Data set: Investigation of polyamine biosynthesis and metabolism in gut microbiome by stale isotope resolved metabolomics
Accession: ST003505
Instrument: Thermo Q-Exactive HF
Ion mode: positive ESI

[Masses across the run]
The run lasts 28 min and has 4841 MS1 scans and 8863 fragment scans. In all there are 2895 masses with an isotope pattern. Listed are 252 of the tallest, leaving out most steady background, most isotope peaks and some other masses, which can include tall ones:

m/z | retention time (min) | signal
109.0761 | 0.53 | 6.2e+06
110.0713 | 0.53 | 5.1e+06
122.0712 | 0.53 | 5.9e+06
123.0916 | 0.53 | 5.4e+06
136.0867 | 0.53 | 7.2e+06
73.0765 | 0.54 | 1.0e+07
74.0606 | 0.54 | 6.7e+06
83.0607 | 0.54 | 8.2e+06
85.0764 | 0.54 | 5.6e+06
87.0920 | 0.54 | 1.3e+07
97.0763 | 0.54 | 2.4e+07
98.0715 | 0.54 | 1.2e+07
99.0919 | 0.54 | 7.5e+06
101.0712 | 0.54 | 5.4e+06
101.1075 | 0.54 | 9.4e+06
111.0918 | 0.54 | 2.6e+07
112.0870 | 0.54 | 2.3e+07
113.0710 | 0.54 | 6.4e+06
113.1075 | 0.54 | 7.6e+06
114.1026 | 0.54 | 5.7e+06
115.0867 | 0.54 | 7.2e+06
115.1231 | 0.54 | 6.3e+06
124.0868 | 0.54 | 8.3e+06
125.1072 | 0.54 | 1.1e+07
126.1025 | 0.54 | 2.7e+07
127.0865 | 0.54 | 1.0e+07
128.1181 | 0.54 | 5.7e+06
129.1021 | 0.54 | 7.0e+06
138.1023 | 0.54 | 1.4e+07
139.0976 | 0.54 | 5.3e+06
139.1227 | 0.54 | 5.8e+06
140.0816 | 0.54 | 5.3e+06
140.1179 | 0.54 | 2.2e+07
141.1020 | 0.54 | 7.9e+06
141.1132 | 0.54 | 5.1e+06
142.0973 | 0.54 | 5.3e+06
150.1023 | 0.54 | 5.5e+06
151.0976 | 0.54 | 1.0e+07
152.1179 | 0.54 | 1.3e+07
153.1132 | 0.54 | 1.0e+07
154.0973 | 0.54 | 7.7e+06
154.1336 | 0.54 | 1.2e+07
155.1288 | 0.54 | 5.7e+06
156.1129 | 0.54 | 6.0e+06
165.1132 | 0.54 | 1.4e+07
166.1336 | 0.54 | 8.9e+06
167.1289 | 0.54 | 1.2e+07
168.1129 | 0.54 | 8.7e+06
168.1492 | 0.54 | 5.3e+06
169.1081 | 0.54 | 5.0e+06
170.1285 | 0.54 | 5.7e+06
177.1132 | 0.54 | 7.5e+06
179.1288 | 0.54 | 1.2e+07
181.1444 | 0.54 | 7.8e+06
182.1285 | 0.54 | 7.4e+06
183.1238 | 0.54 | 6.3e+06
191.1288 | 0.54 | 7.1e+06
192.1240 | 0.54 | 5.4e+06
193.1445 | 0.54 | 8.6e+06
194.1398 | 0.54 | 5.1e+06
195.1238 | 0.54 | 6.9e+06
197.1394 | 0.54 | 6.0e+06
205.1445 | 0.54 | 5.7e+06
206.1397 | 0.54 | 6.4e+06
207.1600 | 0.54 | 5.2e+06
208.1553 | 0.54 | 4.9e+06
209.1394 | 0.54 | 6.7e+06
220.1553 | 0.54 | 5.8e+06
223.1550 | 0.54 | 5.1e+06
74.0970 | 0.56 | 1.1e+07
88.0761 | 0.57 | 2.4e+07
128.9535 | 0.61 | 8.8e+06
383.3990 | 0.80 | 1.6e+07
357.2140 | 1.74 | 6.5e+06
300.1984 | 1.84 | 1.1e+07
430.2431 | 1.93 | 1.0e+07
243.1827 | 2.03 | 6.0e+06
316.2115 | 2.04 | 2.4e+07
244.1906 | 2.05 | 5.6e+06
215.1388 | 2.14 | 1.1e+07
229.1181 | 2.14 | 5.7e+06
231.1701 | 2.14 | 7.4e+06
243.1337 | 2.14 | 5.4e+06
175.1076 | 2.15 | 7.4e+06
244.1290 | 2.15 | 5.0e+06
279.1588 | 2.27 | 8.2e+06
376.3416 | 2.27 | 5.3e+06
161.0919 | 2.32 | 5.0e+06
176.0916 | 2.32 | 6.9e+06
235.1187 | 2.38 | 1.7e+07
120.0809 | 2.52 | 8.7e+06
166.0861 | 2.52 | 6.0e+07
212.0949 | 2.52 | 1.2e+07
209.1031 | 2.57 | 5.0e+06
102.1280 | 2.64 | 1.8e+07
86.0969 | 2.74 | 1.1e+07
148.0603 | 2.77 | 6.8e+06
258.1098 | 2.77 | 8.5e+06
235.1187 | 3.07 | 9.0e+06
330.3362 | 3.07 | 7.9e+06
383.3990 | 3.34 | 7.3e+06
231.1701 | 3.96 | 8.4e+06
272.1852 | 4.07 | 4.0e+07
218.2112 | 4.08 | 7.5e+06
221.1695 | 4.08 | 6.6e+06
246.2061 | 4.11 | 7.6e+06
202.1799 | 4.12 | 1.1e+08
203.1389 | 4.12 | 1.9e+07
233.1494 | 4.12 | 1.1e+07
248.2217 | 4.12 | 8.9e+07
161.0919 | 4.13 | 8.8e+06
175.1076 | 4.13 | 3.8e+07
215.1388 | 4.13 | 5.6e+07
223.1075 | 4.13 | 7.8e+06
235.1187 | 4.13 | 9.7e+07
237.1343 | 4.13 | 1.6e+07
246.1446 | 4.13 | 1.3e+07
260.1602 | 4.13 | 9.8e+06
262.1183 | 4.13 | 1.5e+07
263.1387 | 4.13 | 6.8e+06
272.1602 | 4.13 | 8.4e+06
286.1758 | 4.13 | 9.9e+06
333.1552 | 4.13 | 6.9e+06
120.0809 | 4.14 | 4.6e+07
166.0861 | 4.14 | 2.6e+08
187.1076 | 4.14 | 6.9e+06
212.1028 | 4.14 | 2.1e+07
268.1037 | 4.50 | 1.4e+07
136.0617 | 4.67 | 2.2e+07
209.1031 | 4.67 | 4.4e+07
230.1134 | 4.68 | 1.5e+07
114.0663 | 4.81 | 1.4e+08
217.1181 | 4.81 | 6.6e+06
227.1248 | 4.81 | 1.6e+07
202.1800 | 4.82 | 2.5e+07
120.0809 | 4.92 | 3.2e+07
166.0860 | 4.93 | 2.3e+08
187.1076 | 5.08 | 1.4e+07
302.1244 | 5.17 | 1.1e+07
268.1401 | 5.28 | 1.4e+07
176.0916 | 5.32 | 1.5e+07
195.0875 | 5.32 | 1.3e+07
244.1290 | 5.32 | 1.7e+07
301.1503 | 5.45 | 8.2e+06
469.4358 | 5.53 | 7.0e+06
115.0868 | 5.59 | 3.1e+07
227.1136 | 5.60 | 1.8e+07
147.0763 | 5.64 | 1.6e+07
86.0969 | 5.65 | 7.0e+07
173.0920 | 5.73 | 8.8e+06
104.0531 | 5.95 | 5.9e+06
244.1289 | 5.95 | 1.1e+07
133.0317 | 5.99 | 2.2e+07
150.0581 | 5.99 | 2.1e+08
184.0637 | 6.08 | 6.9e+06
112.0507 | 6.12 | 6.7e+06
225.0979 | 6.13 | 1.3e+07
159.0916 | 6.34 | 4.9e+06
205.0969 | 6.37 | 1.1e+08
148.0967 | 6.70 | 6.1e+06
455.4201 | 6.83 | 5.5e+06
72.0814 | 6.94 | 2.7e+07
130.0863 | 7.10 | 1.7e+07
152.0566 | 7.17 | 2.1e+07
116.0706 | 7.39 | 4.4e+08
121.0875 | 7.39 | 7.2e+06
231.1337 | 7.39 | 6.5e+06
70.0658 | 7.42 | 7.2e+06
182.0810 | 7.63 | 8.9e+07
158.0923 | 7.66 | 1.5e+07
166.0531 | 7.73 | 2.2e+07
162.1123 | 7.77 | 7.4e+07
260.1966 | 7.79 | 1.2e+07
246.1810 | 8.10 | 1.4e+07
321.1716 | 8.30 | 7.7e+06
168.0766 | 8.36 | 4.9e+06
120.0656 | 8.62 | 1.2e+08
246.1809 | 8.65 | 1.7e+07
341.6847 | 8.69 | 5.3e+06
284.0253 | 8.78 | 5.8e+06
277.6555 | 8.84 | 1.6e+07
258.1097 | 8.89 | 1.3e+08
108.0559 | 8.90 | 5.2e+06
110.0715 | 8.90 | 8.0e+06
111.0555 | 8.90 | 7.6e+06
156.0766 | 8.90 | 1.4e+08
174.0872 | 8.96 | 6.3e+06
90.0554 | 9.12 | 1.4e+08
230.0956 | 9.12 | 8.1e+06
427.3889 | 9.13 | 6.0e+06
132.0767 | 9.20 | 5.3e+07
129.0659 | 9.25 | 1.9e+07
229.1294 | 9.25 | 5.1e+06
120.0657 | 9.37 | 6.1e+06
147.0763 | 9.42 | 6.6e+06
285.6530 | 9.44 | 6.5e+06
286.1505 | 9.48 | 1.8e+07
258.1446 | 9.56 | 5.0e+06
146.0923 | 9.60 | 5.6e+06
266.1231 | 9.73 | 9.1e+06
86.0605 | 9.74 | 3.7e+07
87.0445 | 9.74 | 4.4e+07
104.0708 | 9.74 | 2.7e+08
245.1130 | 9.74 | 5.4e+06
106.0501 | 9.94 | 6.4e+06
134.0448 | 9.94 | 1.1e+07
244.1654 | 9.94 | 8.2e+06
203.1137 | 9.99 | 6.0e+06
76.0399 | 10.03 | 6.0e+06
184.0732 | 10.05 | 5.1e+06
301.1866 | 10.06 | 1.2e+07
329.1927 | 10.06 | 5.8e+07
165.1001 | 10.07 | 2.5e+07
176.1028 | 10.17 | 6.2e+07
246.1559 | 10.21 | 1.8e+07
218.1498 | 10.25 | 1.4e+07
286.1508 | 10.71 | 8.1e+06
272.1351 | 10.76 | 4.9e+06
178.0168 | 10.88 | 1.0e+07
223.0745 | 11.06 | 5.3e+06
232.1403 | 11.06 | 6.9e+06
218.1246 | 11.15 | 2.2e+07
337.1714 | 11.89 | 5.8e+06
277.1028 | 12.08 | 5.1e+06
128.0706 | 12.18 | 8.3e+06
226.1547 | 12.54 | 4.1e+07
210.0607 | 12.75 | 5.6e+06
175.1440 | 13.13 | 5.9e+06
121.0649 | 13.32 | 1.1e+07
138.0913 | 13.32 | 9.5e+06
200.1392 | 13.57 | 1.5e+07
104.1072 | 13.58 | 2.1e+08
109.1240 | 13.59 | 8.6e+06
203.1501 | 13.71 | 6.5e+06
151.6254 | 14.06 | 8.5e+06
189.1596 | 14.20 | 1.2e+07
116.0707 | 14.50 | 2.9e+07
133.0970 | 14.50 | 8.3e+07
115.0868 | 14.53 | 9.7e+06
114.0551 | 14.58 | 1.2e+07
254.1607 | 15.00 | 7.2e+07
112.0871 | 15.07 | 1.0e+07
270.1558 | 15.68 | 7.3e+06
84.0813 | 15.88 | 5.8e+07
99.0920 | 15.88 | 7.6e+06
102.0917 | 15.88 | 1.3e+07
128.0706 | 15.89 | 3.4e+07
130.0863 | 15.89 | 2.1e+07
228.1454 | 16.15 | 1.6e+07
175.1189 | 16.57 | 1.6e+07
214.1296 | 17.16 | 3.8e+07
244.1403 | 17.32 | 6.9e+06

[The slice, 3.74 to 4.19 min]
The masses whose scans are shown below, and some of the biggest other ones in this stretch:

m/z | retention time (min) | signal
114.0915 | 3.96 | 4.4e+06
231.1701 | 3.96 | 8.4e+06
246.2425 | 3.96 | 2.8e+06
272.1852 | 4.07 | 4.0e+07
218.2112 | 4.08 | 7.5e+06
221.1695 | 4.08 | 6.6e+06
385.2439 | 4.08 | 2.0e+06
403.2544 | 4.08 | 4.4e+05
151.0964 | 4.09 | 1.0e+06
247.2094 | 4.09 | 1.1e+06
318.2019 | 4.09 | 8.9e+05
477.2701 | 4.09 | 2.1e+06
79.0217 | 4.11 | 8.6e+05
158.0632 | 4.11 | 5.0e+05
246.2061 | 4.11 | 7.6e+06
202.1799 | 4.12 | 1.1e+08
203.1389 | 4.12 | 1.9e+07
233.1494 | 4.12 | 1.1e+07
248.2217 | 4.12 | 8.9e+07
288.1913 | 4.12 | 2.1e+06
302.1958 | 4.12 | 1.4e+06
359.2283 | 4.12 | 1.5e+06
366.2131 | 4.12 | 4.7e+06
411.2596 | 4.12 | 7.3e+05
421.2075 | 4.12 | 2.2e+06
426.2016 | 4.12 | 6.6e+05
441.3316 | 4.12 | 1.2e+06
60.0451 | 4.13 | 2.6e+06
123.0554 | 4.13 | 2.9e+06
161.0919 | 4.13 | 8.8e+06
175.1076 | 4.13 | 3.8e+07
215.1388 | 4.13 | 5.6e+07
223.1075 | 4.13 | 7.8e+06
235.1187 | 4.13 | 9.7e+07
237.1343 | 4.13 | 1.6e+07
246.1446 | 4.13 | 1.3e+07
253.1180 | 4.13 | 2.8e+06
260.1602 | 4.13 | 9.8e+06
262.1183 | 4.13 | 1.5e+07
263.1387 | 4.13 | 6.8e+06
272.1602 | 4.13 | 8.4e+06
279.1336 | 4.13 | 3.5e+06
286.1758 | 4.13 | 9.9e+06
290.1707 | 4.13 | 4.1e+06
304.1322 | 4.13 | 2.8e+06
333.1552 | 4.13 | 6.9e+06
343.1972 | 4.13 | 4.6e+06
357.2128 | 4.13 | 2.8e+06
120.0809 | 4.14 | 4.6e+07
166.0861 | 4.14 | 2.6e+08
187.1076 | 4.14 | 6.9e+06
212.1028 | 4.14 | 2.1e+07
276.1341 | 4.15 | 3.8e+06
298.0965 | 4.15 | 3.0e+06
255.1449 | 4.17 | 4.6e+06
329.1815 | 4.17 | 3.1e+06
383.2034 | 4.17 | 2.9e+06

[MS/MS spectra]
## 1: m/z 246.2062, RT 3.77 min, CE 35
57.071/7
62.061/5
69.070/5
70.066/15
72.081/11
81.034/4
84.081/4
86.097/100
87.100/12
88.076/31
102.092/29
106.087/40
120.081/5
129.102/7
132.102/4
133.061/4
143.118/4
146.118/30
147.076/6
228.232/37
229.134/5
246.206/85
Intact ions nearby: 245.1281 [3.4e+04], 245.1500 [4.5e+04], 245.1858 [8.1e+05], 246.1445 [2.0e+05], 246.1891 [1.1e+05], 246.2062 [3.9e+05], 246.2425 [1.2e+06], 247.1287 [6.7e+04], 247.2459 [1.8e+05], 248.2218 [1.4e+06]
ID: Ion formula C13H28NO3+; adduct and structure open.
Peaks: m/z 57.071 C4H9+ (loss of C9H19NO3) | m/z 62.061 C2H8NO+ (loss of C11H20O2) | m/z 69.070 C5H9+ (loss of C8H19NO3) | m/z 70.066 C4H8N+ (loss of C9H20O3) | m/z 72.081 C4H10N+ (loss of C9H18O3) | m/z 81.034 C5H5O+ | m/z 86.097 C5H12N+ (loss of C8H16O3) | m/z 88.076 C4H10NO+ (loss of C9H18O2) | m/z 102.092 C5H12NO+ (loss of C8H16O2) | m/z 106.087 C4H12NO2+ (loss of C9H16O) | m/z 120.081 C8H10N+ | m/z 146.118 C7H16NO2+ (loss of C6H12O) | m/z 246.206 C13H28NO3+ (precursor)

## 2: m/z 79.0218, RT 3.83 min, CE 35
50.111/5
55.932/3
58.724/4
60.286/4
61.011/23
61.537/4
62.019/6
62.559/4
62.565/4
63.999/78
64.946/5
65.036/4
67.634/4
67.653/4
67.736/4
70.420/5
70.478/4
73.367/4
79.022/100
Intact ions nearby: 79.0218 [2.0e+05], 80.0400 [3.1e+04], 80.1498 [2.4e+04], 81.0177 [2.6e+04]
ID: Ion formula probably C2H7OS+.
Peaks: m/z 61.011 C2H5S+ (loss of H2O) | m/z 79.022 C2H7OS+ (precursor)
Structure candidates for C2H6OS [M+H]+, most likely first: Dimethyl sulfoxide, C[S+](C)[O-] 0.41 | 2-Mercaptoethanol, OCCS 0.04 | other 0.55

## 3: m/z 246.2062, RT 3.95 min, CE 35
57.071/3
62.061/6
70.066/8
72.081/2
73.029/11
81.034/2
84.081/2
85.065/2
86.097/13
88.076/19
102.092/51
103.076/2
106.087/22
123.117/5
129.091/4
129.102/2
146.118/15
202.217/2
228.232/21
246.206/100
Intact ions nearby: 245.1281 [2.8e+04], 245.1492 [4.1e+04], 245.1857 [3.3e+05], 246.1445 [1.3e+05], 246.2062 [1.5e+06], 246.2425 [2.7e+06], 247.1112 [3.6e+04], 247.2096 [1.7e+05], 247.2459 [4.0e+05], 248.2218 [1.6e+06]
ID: Ion formula C13H28NO3+; adduct and structure open.
Peaks: m/z 57.071 C4H9+ (loss of C9H19NO3) | m/z 62.061 C2H8NO+ (loss of C11H20O2) | m/z 70.066 C4H8N+ (loss of C9H20O3) | m/z 73.029 C3H5O2+ (loss of C10H23NO) | m/z 86.097 C5H12N+ (loss of C8H16O3) | m/z 88.076 C4H10NO+ (loss of C9H18O2) | m/z 102.092 C5H12NO+ (loss of C8H16O2) | m/z 103.076 C5H11O2+ (loss of C8H17NO) | m/z 106.087 C4H12NO2+ (loss of C9H16O) | m/z 123.117 C9H15+ | m/z 129.091 C7H13O2+ (loss of C6H15NO) | m/z 146.118 C7H16NO2+ (loss of C6H12O) | m/z 202.217 C12H28NO+ (loss of CO2) | m/z 246.206 C13H28NO3+ (precursor)

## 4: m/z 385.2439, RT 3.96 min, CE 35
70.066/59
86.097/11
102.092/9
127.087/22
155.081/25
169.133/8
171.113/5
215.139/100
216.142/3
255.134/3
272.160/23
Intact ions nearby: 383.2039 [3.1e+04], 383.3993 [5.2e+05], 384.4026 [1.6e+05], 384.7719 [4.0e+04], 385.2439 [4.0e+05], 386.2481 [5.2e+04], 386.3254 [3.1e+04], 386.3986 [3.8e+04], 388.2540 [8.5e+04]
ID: Likely formula C18H32N4O5 ([M+H]+, ion C18H33N4O5+). Likely class: Polypeptides.
Peaks: m/z 70.066 C4H8N+ | m/z 86.097 C5H12N+ | m/z 102.092 C5H12NO+ | m/z 127.087 C6H11N2O+ | m/z 155.081 C7H11N2O2+ | m/z 169.133 C9H17N2O+ | m/z 171.113 C8H15N2O2+ | m/z 215.139 C10H19N2O3+ (loss of C8H14N2O2) | m/z 272.160 C12H22N3O4+ (loss of C6H11NO)
Structure candidates for C18H32N4O5 [M+H]+, most likely first: CC(C)CC(N)C(=O)NCC(=O)N1CCCC1C(=O)NC(C(=O)O)C(C)C (in silico) 0.11 | CCC(C)C(N)C(=O)NCC(=O)N1CCCC1C(=O)NC(C(=O)O)C(C)C (in silico) 0.09 | other 0.80

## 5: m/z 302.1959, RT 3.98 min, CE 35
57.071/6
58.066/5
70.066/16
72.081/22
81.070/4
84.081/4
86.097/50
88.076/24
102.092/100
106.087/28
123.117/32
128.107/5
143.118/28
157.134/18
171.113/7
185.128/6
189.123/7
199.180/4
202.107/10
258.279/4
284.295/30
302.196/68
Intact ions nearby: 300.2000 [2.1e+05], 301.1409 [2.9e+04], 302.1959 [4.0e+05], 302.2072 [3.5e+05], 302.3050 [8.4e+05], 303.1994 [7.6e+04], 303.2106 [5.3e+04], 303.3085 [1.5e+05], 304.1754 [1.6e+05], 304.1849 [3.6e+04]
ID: Ion formula probably C15H28NO5+. The spectrum may be mixed.
Peaks: m/z 57.071 C4H9+ | m/z 58.066 C3H8N+ | m/z 70.066 C4H8N+ | m/z 72.081 C4H10N+ | m/z 81.070 C6H9+ | m/z 84.081 C5H10N+ | m/z 86.097 C5H12N+ | m/z 88.076 C4H10NO+ | m/z 102.092 C5H12NO+ | m/z 106.087 C4H12NO2+ (loss of C11H16O3) | m/z 123.117 C9H15+ (loss of C6H13NO5) | m/z 128.107 C7H14NO+ (loss of C8H14O4) | m/z 202.107 C9H16NO4+ (loss of C6H12O) | m/z 302.196 C15H28NO5+ (precursor)
Structure candidates for C15H27NO5 [M+H]+, most likely first: CC1(C)CC(OC(=O)CCC(=O)O)CC(C)(C)N1CCO 0.08 | CCON1C(C)(C)CC(OC(=O)CCC(=O)O)CC1(C)C 0.05 | other 0.87

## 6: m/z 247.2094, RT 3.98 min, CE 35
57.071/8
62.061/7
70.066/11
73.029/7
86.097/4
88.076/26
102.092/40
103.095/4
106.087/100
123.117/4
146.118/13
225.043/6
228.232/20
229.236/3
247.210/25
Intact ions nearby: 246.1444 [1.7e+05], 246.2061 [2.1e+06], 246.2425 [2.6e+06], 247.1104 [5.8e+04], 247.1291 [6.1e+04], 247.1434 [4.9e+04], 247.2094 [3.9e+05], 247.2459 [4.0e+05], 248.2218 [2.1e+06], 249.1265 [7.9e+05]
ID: Ion formula C13H28NO3+; adduct and structure open. The selected precursor is its M+1 isotope peak. The spectrum may be mixed.

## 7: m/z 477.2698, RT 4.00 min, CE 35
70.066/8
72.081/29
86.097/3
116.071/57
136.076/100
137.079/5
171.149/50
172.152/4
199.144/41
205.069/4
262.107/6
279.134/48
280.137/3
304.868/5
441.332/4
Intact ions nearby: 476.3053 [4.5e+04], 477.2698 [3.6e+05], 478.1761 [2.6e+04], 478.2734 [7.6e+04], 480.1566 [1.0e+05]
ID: Likely formula C24H36N4O6 ([M+H]+, ion C24H37N4O6+).
Peaks: m/z 70.066 C4H8N+ | m/z 72.081 C4H10N+ | m/z 116.071 C5H10NO2+ | m/z 136.076 C8H10NO+ | m/z 171.149 C9H19N2O+ | m/z 199.144 C10H19N2O2+ | m/z 262.107 C14H16NO4+ | m/z 279.134 C14H19N2O4+ (loss of C10H18N2O2)
Structure candidates for C24H36N4O6 [M+H]+, most likely first: CC(C)C(N)C(=O)NC(C(=O)NC(Cc1ccc(O)cc1)C(=O)N1CCCC1C(=O)O)C(C)C (in silico) 0.22 | other 0.78

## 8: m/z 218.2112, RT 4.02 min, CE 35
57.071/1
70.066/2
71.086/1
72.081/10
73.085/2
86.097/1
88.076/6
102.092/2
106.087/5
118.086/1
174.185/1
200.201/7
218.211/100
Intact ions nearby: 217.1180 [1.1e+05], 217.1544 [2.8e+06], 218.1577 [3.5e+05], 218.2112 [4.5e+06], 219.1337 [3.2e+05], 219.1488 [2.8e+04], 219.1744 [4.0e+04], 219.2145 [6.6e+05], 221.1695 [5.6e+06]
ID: Tentatively 2-[2-hydroxyethyl(octyl)amino]ethanol, CCCCCCCCN(CCO)CCO (C12H27NO2, [M+H]+). Likely class: Organonitrogen compounds.
Peaks: m/z 57.071 C4H9+ (loss of C8H19NO2) | m/z 70.066 C4H8N+ | m/z 71.086 C5H11+ (loss of C7H17NO2) | m/z 72.081 C4H10N+ (loss of C8H18O2) | m/z 86.097 C5H12N+ (loss of C7H16O2) | m/z 88.076 C4H10NO+ (loss of C8H18O) | m/z 102.092 C5H12NO+ (loss of C7H16O) | m/z 106.087 C4H12NO2+ (loss of C8H16) | m/z 118.086 C5H12NO2+ (loss of C7H16) | m/z 174.185 C10H24NO+ (loss of C2H4O) | m/z 200.201 C12H26NO+ (loss of H2O) | m/z 218.211 C12H28NO2+ (precursor)
Structure candidates, most likely first: 2-[2-hydroxyethyl(octyl)amino]ethanol, CCCCCCCCN(CCO)CCO as [M+H]+ 0.55 | Dodecanoic acid, CCCCCCCCCCCC(=O)O as [M+NH4]+ 0.07 | other 0.38

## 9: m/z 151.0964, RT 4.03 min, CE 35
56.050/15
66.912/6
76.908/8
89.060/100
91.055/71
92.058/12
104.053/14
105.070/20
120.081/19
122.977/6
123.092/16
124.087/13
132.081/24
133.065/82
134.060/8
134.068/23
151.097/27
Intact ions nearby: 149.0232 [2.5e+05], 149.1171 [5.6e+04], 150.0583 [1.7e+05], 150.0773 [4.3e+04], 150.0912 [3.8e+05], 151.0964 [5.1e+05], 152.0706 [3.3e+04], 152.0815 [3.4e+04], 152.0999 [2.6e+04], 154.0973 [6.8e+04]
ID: Mass differences fit HCN to 124.087. Small ions: 124.087 C6H10N3+, 123.092 C7H11N2+, 89.060 C4H9O2+. Possible markers: 89.060 (polyethylene glycol unit).

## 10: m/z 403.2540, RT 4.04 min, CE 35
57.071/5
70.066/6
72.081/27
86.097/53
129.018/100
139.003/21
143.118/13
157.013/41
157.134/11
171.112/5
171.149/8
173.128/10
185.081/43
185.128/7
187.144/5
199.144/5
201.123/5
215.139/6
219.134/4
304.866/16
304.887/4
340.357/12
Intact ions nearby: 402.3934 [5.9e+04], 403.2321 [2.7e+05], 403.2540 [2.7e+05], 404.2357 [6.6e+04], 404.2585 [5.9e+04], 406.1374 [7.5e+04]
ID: Small ions: 157.134 C8H17N2O+, 143.118 C7H15N2O+, 129.018 C5H5O4+, 86.097 C5H12N+, 72.081 C4H10N+, 70.066 C4H8N+. Possible markers: 86.097 (leucine or isoleucine immonium).

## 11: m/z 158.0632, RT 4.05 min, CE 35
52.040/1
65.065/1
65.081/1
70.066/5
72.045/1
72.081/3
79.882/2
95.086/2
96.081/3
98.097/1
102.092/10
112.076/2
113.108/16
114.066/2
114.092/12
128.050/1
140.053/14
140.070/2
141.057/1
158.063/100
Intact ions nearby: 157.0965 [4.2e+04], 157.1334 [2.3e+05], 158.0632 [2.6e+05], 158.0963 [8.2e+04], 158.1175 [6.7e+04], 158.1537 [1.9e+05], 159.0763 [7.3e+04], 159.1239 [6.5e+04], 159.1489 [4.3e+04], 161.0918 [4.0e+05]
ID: Mass differences fit H2O to 140.053. Small ions: 112.076 C6H10NO+, 98.097 C6H12N+, 96.081 C6H10N+, 95.086 C7H11+, 72.081 C4H10N+, 72.045 C3H6NO+, 70.066 C4H8N+. Possible markers: 70.066 (proline immonium). The spectrum may be mixed.

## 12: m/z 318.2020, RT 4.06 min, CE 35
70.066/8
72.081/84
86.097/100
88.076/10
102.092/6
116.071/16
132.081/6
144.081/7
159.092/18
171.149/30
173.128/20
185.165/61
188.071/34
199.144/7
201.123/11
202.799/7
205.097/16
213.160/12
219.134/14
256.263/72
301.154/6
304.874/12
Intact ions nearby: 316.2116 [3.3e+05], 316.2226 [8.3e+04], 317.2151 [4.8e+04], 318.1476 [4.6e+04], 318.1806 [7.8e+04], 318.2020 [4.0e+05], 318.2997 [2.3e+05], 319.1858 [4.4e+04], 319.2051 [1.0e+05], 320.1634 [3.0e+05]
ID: Likely formula C14H27N3O5 ([M+H]+, ion C14H28N3O5+).
Peaks: m/z 70.066 C4H8N+ | m/z 72.081 C4H10N+ | m/z 86.097 C5H12N+ | m/z 88.076 C4H10NO+ | m/z 102.092 C5H12NO+ | m/z 116.071 C5H10NO2+ | m/z 132.081 C9H10N+ | m/z 144.081 C10H10N+ | m/z 159.092 C10H11N2+ | m/z 171.149 C9H19N2O+ (loss of C5H9NO4) | m/z 173.128 C8H17N2O2+ (loss of C6H11NO3) | m/z 185.165 C10H21N2O+ (loss of C4H7NO4) | m/z 199.144 C10H19N2O2+ (loss of C4H9NO3) | m/z 201.123 C9H17N2O3+ (loss of C5H11NO2) | m/z 205.097 C11H13N2O2+ | m/z 213.160 C11H21N2O2+ (loss of C3H7NO3) | m/z 219.134 C9H19N2O4+ (loss of C5H9NO)

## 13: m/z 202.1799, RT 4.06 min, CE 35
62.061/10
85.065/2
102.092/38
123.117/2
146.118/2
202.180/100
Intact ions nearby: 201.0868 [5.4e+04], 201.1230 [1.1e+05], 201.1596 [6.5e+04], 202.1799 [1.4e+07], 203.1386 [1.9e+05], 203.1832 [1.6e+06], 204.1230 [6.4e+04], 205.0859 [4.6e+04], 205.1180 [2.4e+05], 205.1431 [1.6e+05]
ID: [M+H]+ of C11H23NO2, probably 4-Hydroxy-1-(2-hydroxyethyl)-2,2,6,6-tetramethylpiperidine, CC1(C)CC(O)CC(C)(C)N1CCO. Likely class: Piperidines.
Peaks: m/z 62.061 C2H8NO+ (loss of C9H16O) | m/z 85.065 C5H9O+ (loss of C6H15NO) | m/z 102.092 C5H12NO+ (loss of C6H12O) | m/z 123.117 C9H15+ | m/z 146.118 C7H16NO2+ (loss of C4H8) | m/z 202.180 C11H24NO2+ (precursor)
Structure candidates for C11H23NO2 [M+H]+, most likely first: 4-Hydroxy-1-(2-hydroxyethyl)-2,2,6,6-tetramethylpiperidine, CC1(C)CC(O)CC(C)(C)N1CCO 0.78 | 1-(2-hydroxyethyl)-2,2,5,6-tetramethylpiperidin-4-ol, CC1C(O)CC(C)(C)N(CCO)C1C 0.04 | 1-(2-hydroxyethyl)-2,2,5,5-tetramethylpiperidin-4-ol, CC1(C)CN(CCO)C(C)(C)CC1O 0.04 | other 0.14

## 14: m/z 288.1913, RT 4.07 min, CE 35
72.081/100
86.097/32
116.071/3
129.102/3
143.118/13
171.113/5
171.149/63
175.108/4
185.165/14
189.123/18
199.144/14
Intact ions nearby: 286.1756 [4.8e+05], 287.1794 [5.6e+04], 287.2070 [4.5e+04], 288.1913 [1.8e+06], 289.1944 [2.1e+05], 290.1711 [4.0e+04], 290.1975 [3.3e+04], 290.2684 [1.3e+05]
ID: Likely formula C13H25N3O4 ([M+H]+, ion C13H26N3O4+).
Peaks: m/z 72.081 C4H10N+ | m/z 86.097 C5H12N+ | m/z 143.118 C7H15N2O+ (loss of C6H11NO3) | m/z 171.113 C8H15N2O2+ (loss of C5H11NO2) | m/z 171.149 C9H19N2O+ (loss of C4H7NO3) | m/z 175.108 C7H15N2O3+ (loss of C6H11NO) | m/z 185.165 C10H21N2O+ (loss of C3H5NO3) | m/z 189.123 C8H17N2O3+ (loss of C5H9NO) | m/z 199.144 C10H19N2O2+ (loss of C3H7NO2)
Structure candidates for C13H25N3O4 [M+H]+, most likely first: Val-Val-Ala, CC(NC(=O)C(NC(=O)C(N)C(C)C)C(C)C)C(=O)O 0.27 | Val-Ala-Val, CC(NC(=O)C(N)C(C)C)C(=O)NC(C(=O)O)C(C)C 0.07 | other 0.66

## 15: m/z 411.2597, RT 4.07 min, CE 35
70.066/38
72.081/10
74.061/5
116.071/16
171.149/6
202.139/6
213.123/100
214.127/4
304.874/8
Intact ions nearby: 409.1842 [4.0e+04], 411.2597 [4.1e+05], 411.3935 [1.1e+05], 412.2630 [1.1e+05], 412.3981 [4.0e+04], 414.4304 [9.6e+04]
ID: Likely formula C20H34N4O5 ([M+H]+, ion C20H35N4O5+). Likely class: Polypeptides.
Peaks: m/z 70.066 C4H8N+ | m/z 72.081 C4H10N+ | m/z 74.061 C3H8NO+ | m/z 116.071 C5H10NO2+ | m/z 171.149 C9H19N2O+ | m/z 213.123 C10H17N2O3+ (loss of C10H18N2O2)
Structure candidates for C20H34N4O5 [M+H]+, most likely first: CC(C)C(N)C(=O)NC(C(=O)N1CCCC1C(=O)N1CCCC1C(=O)O)C(C)C 0.63 | other 0.37

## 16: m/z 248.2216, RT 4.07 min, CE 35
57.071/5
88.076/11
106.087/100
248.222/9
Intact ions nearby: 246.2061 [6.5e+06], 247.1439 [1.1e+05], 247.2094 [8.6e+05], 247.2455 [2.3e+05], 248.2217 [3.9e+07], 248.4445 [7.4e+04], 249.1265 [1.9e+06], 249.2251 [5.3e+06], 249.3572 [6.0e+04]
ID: Ion formula C13H30NO3+; adduct and structure open. Likely class: Organonitrogen compounds.
Peaks: m/z 57.071 C4H9+ (loss of C9H21NO3) | m/z 88.076 C4H10NO+ (loss of C9H20O2) | m/z 106.087 C4H12NO2+ (loss of C9H18O) | m/z 248.222 C13H30NO3+ (precursor)

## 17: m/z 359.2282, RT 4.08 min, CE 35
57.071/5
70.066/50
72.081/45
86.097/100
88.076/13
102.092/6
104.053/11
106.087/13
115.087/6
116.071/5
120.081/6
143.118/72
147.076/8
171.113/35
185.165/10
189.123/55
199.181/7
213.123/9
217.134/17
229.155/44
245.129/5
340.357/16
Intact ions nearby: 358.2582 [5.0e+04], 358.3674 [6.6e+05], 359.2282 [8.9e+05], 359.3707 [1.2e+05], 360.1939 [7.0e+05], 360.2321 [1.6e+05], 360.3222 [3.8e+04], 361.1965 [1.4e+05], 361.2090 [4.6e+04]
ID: Likely formula C16H30N4O5 ([M+H]+, ion C16H31N4O5+). Likely class: Polypeptides.
Peaks: m/z 57.071 C4H9+ | m/z 70.066 C4H8N+ | m/z 72.081 C4H10N+ | m/z 86.097 C5H12N+ | m/z 88.076 C4H10NO+ | m/z 102.092 C5H12NO+ | m/z 106.087 C4H12NO2+ | m/z 115.087 C5H11N2O+ | m/z 116.071 C5H10NO2+ | m/z 120.081 C8H10N+ | m/z 143.118 C7H15N2O+ | m/z 147.076 C5H11N2O3+ | m/z 171.113 C8H15N2O2+ (loss of C8H16N2O3) | m/z 185.165 C10H21N2O+ (loss of C6H10N2O4) | m/z 189.123 C8H17N2O3+ (loss of C8H14N2O2) | m/z 199.181 C11H23N2O+ (loss of C5H8N2O4) | m/z 213.123 C10H17N2O3+ (loss of C6H14N2O2) | m/z 217.134 C13H17N2O+ | m/z 229.155 C11H21N2O3+ (loss of C5H10N2O2) | m/z 245.129 C14H17N2O2+

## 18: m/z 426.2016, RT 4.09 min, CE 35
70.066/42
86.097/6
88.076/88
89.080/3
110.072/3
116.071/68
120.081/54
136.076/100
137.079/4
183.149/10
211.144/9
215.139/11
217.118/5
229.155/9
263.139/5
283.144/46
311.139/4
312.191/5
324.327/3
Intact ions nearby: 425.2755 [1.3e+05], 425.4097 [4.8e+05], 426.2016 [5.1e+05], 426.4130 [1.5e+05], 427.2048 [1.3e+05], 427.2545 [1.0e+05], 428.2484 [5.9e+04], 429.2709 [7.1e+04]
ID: [M+H]+ of C23H27N3O5; probably Phe-Tyr-Pro, NC(Cc1ccccc1)C(=O)NC(Cc1ccc(O)cc1)C(=O)N1CCCC1C(=O)O or a near isomer. Likely class: Carboxylic acids and derivatives. The spectrum may be mixed.
Peaks: m/z 70.066 C4H8N+ | m/z 86.097 C5H12N+ | m/z 88.076 C4H10NO+ | m/z 116.071 C5H10NO2+ | m/z 120.081 C8H10N+ | m/z 136.076 C8H10NO+ | m/z 183.149 C10H19N2O+ | m/z 211.144 C11H19N2O2+ | m/z 215.139 C10H19N2O3+ | m/z 217.118 C9H17N2O4+ | m/z 229.155 C11H21N2O3+ (loss of C12H7NO2) | m/z 263.139 C14H19N2O3+ (loss of C9H9NO2) | m/z 283.144 C17H19N2O2+ (loss of C6H9NO3) | m/z 311.139 C18H19N2O3+ (loss of C5H9NO2)

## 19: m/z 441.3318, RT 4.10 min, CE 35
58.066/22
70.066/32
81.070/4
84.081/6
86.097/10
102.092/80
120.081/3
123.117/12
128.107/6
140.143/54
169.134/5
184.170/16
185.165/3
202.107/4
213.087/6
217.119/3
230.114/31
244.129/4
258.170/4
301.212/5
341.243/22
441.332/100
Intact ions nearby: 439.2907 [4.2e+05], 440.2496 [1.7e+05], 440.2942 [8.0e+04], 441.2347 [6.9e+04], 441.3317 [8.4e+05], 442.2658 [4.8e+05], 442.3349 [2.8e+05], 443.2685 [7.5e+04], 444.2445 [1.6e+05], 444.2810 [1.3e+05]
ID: Likely formula C24H44N2O5 ([M+H]+, ion C24H45N2O5+). Likely class: Piperidines.
Peaks: m/z 58.066 C3H8N+ | m/z 70.066 C4H8N+ | m/z 81.070 C6H9+ | m/z 84.081 C5H10N+ | m/z 86.097 C5H12N+ | m/z 102.092 C5H12NO+ | m/z 120.081 C8H10N+ | m/z 123.117 C9H15+ | m/z 128.107 C7H14NO+ | m/z 140.143 C9H18N+ | m/z 169.134 C9H17N2O+ | m/z 184.170 C11H22NO+ | m/z 185.165 C10H21N2O+ | m/z 202.107 C9H16NO4+ | m/z 213.087 C9H13N2O4+ | m/z 217.119 C9H17N2O4+ | m/z 258.170 C13H24NO4+ (loss of C11H21NO) | m/z 301.212 C15H29N2O4+ (loss of C9H16O) | m/z 341.243 C18H33N2O4+ (loss of C6H12O) | m/z 441.332 C24H45N2O5+ (precursor)
Structure candidates for C24H44N2O5 [M+H]+, most likely first: CC1(C)CC(OC(=O)CCC(=O)OC2CC(C)(C)N(CCO)C(C)(C)C2)CC(C)(C)N1 (in silico) 0.12 | other 0.88

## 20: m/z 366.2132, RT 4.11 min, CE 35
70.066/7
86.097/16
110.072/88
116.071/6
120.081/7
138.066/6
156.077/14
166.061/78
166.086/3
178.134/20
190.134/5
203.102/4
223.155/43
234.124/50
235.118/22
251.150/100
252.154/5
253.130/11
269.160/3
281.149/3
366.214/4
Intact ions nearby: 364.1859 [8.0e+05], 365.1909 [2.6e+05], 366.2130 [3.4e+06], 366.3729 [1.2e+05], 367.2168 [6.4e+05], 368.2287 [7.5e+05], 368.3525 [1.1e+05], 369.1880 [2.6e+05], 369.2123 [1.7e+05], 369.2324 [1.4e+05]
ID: [M+H]+ of C17H27N5O4; a weak lead is CC(C)CC(N)C(=O)NC(Cc1cnc[nH]1)C(=O)N1CCCC1C(=O)O or something close to it.
Peaks: m/z 70.066 C4H8N+ | m/z 86.097 C5H12N+ | m/z 110.072 C5H8N3+ | m/z 116.071 C5H10NO2+ | m/z 120.081 C8H10N+ | m/z 138.066 C6H8N3O+ | m/z 156.077 C6H10N3O2+ | m/z 166.061 C7H8N3O2+ | m/z 178.134 C10H16N3+ (loss of C7H12N2O4) | m/z 190.134 C11H16N3+ (loss of C6H12N2O4) | m/z 223.155 C11H19N4O+ (loss of C6H9NO3) | m/z 234.124 C12H16N3O2+ (loss of C5H12N2O2) | m/z 251.150 C12H19N4O2+ (loss of C5H9NO2) | m/z 253.130 C11H17N4O3+ (loss of C6H11NO) | m/z 366.214 C17H28N5O4+ (precursor)
Structure candidates for C17H27N5O4 [M+H]+, most likely first: CC(C)CC(N)C(=O)NC(Cc1cnc[nH]1)C(=O)N1CCCC1C(=O)O 0.47 | CCC(C)C(N)C(=O)NC(Cc1cnc[nH]1)C(=O)N1CCCC1C(=O)O 0.11 | other 0.42

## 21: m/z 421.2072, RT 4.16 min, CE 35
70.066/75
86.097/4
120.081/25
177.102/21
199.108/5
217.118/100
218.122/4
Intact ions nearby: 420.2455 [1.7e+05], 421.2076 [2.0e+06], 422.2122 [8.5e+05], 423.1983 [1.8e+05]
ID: Likely formula C20H28N4O6 ([M+H]+, ion C20H29N4O6+). Likely class: Polypeptides.
Peaks: m/z 70.066 C4H8N+ | m/z 86.097 C5H12N+ | m/z 120.081 C8H10N+ | m/z 177.102 C10H13N2O+ | m/z 199.108 C9H15N2O3+ | m/z 217.118 C9H17N2O4+
Structure candidates for C20H28N4O6 [M+H]+, most likely first: CC(O)C(NC(=O)C1CCCN1C(=O)C(Cc1ccccc1)NC(=O)CN)C(=O)O (in silico) 0.20 | other 0.80

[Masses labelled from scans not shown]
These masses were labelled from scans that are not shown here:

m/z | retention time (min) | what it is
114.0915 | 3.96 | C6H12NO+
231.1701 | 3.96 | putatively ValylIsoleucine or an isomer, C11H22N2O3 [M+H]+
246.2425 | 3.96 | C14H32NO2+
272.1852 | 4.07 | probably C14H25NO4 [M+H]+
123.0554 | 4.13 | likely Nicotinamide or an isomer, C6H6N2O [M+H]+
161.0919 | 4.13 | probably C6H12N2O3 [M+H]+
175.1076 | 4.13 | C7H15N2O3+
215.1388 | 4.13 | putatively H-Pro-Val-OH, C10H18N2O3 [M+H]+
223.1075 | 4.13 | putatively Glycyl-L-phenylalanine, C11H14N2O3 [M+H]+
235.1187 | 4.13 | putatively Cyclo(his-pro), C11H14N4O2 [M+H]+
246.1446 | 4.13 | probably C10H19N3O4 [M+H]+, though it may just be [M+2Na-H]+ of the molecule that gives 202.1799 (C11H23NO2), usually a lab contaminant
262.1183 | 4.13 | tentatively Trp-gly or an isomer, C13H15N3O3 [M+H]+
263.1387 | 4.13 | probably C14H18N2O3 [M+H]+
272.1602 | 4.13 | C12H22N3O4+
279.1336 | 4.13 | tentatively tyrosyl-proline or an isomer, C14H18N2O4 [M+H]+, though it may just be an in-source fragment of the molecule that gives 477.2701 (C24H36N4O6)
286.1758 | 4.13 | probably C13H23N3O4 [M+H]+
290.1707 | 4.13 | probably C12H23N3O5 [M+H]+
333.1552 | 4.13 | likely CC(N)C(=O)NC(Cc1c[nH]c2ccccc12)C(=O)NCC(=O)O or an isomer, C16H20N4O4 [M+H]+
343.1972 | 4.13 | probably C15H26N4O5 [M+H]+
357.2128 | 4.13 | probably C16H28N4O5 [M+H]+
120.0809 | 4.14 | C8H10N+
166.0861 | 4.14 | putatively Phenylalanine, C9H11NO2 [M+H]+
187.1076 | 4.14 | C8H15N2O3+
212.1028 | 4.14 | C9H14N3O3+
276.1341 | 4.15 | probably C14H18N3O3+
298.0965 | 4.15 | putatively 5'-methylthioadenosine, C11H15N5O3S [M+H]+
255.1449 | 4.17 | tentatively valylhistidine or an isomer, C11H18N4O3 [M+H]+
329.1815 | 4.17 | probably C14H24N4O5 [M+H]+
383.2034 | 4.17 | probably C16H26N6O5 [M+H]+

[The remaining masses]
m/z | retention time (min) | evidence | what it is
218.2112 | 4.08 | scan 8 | tentatively 2-[2-hydroxyethyl(octyl)amino]ethanol, C12H27NO2 [M+H]+, usually a lab contaminant
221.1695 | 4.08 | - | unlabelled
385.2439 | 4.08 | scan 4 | probably C18H32N4O5 [M+H]+
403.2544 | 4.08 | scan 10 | unlabelled
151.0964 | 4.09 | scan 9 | unlabelled
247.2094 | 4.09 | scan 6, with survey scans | probably an isotope peak of 246.2061
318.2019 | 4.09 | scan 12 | probably C14H27N3O5 [M+H]+
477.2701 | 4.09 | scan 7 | probably C24H36N4O6 [M+H]+
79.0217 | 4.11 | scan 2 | tentatively C2H7OS+
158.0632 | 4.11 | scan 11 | unlabelled
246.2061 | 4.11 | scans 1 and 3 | C13H28NO3+
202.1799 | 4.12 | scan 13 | likely 4-Hydroxy-1-(2-hydroxyethyl)-2,2,6,6-tetramethylpiperidine, C11H23NO2 [M+H]+, usually a lab contaminant
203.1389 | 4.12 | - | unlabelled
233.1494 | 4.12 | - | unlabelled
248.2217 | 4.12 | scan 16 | C13H30NO3+
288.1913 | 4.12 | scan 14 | probably C13H25N3O4 [M+H]+
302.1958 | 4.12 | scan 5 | tentatively C15H28NO5+ (the spectrum may be mixed)
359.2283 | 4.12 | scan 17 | probably C16H30N4O5 [M+H]+
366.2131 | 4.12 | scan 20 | tentatively CC(C)CC(N)C(=O)NC(Cc1cnc[nH]1)C(=O)N1CCCC1C(=O)O or an isomer, C17H27N5O4 [M+H]+
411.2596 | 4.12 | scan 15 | probably C20H34N4O5 [M+H]+
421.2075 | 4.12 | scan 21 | probably C20H28N4O6 [M+H]+
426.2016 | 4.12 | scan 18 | likely Phe-Tyr-Pro or an isomer, C23H27N3O5 [M+H]+ (the spectrum may be mixed)
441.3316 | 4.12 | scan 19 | probably C24H44N2O5 [M+H]+
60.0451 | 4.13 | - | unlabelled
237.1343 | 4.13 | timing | probably [M+H-H2O]+ of the molecule that gives 255.1449 (tentatively valylhistidine or an isomer)
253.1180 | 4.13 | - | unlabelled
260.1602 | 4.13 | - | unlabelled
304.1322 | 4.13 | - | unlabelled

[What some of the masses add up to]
- At 4.17 min, 2 masses probably come from one molecule, tentatively valylhistidine or an isomer (C11H18N4O3): 255.1449 [M+H]+ and 237.1343 [M+H-H2O]+.